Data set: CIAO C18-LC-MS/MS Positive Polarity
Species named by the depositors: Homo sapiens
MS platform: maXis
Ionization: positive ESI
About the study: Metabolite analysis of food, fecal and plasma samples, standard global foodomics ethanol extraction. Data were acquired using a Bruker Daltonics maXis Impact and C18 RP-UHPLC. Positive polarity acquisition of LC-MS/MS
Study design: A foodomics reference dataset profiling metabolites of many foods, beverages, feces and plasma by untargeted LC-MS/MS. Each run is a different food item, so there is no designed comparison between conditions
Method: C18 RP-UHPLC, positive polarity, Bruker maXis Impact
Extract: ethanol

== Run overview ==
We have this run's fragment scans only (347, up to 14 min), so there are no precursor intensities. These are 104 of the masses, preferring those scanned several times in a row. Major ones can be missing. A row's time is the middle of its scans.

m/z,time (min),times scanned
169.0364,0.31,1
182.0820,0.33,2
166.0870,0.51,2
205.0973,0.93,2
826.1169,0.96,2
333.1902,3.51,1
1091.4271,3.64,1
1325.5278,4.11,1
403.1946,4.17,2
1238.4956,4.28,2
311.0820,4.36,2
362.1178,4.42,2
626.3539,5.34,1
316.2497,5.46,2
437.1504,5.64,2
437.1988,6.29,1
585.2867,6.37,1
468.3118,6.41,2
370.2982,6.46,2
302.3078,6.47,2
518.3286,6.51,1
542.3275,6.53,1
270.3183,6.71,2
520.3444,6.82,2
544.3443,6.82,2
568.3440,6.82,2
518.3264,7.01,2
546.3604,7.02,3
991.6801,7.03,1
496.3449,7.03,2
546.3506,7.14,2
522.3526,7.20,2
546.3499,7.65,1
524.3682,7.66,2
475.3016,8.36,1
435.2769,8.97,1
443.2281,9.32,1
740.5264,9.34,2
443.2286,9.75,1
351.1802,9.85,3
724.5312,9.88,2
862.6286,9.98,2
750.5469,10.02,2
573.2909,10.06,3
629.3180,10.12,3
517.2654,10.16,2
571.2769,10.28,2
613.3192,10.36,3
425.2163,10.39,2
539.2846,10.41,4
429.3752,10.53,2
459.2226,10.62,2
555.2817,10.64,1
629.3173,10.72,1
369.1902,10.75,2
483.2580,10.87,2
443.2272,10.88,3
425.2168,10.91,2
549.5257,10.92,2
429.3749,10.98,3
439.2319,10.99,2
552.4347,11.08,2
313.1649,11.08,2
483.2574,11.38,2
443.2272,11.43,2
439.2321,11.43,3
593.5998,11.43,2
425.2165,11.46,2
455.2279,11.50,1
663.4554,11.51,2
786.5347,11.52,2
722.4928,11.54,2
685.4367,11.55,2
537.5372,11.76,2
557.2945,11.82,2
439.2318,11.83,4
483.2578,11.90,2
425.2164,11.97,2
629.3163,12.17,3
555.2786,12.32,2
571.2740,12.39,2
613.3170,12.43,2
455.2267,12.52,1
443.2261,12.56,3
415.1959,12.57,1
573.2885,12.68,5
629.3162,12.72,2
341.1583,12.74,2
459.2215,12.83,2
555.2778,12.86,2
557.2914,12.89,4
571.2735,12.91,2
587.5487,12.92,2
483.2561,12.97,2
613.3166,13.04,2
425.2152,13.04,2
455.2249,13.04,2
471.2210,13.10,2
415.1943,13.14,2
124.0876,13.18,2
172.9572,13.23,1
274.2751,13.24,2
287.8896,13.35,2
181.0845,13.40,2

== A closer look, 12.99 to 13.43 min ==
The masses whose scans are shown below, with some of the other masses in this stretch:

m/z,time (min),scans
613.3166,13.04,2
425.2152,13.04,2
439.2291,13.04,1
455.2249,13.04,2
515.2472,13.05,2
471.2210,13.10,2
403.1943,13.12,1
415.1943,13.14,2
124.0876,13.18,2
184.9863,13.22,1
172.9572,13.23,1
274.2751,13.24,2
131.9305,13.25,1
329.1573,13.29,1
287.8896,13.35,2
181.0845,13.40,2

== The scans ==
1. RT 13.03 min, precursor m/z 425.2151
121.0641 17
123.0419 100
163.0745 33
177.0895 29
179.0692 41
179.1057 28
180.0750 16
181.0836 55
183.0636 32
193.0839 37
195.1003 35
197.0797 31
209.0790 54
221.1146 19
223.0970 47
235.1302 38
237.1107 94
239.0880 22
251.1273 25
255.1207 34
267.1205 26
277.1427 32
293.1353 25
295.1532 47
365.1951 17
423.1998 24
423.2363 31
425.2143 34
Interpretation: Likely formula C20H34O8 ([M+Na]+, ion C20H34NaO8+). This scan alone may not settle the call. Estimated probability 0.84.
Annotated peaks:
- 163.0745: C8H12NaO2+
- 177.0895: C9H14NaO2+
- 181.0836: C8H14NaO3+
- 183.0636: C7H12NaO4+
- 193.0839: C9H14NaO3+
- 221.1146: C11H18NaO3+
- 239.0880: C10H16NaO5+
- 277.1427: C14H22NaO4+
- 293.1353: C14H22NaO5+
- 365.1951: C18H30NaO6+ (loss of C2H4O2)
- 425.2143: C20H34NaO8+ precursor

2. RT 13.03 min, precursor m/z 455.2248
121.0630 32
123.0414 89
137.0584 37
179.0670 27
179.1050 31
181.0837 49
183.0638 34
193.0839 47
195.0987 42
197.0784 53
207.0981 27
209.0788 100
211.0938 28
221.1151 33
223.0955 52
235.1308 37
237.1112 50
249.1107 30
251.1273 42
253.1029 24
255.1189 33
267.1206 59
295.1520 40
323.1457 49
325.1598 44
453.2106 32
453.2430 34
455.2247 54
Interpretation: Likely formula C21H36O9 ([M+Na]+, ion C21H36NaO9+). This scan alone may not settle the call. Estimated probability 0.86.
Annotated peaks:
- 121.0630: C6H10NaO+
- 181.0837: C8H14NaO3+
- 183.0638: C7H12NaO4+
- 193.0839: C9H14NaO3+
- 211.0938: C9H16NaO4+
- 221.1151: C11H18NaO3+
- 223.0955: C10H16NaO4+
- 249.1107: C12H18NaO4+
- 295.1520: C14H24NaO5+
- 323.1457: C15H24NaO6+
- 455.2247: C21H36NaO9+ precursor

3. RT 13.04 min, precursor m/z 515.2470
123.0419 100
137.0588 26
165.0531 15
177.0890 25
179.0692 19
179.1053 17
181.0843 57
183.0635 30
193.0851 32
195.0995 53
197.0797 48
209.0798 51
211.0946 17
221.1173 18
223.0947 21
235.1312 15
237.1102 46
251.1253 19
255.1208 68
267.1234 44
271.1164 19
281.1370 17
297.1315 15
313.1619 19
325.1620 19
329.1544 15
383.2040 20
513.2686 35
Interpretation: Ion formula probably C21H35N6O9+. This spectrum alone may not be enough to confirm it. Estimated probability 0.65.
Annotated peaks:
- 329.1544: C11H25N2O9+

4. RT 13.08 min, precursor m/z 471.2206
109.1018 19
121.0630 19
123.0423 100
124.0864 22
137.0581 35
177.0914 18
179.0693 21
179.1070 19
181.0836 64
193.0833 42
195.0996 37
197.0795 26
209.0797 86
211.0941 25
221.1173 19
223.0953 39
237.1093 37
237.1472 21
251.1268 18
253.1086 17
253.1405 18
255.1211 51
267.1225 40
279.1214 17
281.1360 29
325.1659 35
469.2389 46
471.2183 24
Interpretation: Ion formula probably C21H36NaO10+. This ion alone may not settle the call. Estimated probability 0.55.
Annotated peaks:
- 109.1018: C8H13+
- 121.0630: C6H10NaO+
- 177.0914: C11H13O2+
- 181.0836: C8H14NaO3+
- 193.0833: C9H14NaO3+
- 211.0941: C9H16NaO4+
- 223.0953: C10H16NaO4+
- 237.1472: C12H22NaO3+
- 253.1086: C13H17O5+
- 253.1405: C12H22NaO4+
- 279.1214: C13H20NaO5+
- 281.1360: C13H22NaO5+
- 471.2183: C21H36NaO10+ precursor

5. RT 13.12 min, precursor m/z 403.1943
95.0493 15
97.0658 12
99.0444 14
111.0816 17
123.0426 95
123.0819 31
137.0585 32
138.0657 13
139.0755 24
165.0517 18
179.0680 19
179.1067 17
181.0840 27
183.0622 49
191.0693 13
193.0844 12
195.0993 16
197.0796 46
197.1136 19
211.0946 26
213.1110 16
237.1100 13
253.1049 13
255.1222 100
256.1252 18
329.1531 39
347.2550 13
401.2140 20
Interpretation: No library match. No confident formula.

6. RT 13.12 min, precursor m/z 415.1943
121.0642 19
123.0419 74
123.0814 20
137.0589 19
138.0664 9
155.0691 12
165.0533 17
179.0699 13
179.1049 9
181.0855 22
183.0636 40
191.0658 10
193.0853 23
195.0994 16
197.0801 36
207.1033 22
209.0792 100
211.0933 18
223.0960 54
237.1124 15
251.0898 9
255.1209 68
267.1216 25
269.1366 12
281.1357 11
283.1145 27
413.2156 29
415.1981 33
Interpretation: Ion formula probably C18H32NaO9+. This ion alone may not settle the call. Estimated probability 0.89.
Annotated peaks:
- 155.0691: C6H12NaO3+
- 165.0533: C7H10NaO3+
- 183.0636: C7H12NaO4+
- 207.1033: C12H15O3+
- 211.0933: C9H16NaO4+
- 251.0898: C11H16NaO5+
- 269.1366: C12H22NaO5+
- 281.1357: C13H22NaO5+
- 283.1145: C12H20NaO6+
- 415.1981: C18H32NaO9+ precursor

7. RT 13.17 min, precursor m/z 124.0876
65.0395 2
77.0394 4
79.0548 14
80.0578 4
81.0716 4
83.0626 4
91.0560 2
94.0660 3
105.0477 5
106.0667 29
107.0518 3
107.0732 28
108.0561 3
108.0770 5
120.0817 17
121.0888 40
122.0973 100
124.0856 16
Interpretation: Ion formula probably C6H10N3+. Possibly formed in the source. Much of the strong signal is not assigned to this ion.

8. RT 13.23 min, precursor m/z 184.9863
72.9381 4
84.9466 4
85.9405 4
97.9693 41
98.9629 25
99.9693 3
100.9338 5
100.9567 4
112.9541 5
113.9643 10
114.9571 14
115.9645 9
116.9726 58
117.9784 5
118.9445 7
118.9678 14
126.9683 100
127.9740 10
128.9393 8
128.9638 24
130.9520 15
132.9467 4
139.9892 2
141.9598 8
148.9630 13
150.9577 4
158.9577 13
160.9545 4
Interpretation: Reads as inorganic or metal-containing ion. Estimated probability 0.80.

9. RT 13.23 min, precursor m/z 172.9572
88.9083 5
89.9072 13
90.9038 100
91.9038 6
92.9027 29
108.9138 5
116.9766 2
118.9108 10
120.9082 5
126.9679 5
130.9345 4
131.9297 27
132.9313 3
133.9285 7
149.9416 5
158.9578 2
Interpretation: Reads as inorganic or metal-containing ion. Estimated probability 0.80.

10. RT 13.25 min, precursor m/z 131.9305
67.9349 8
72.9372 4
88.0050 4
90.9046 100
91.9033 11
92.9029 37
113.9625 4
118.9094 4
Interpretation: Reads as inorganic or metal-containing ion. Estimated probability 0.80.

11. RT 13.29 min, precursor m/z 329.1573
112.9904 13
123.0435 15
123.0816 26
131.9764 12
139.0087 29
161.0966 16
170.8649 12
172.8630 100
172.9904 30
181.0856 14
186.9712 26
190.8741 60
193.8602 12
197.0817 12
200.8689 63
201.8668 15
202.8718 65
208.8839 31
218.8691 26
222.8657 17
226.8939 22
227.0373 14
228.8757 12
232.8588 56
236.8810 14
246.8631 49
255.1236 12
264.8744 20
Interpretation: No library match. No confident formula.

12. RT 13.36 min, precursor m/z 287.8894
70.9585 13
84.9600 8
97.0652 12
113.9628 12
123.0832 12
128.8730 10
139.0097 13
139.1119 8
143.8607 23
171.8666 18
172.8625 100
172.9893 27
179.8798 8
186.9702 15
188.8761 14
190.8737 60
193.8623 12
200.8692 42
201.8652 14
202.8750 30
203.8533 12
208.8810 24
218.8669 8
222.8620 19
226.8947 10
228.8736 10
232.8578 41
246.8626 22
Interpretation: Reads as inorganic or metal-containing ion. Estimated probability 0.80.

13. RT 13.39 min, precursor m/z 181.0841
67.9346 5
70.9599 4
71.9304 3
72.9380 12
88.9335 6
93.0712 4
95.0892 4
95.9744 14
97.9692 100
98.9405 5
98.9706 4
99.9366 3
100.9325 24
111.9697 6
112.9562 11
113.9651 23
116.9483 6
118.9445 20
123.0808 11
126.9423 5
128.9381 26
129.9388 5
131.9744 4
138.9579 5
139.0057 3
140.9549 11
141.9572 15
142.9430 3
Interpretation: Reads as inorganic or metal-containing ion. Estimated probability 0.80.

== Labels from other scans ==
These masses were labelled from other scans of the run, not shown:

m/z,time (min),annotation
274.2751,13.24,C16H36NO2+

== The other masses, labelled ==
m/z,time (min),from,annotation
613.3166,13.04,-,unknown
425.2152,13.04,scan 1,probably C20H34O8 [M+Na]+
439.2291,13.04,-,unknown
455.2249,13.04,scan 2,probably C21H36O9 [M+Na]+
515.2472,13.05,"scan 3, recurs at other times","tentatively C21H35N6O9+ (perhaps background, or a peak's tail)"
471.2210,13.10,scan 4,tentatively C21H36NaO10+
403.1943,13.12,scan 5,unknown
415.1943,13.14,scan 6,tentatively C18H32NaO9+
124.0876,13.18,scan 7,tentatively C6H10N3+ (the spectrum may be mixed)
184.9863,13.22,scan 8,probably an inorganic or metal-containing ion
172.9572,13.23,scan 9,probably an inorganic or metal-containing ion
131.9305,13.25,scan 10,probably an inorganic or metal-containing ion
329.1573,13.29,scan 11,unknown
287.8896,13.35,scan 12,probably an inorganic or metal-containing ion
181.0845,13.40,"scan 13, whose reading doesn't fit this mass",unknown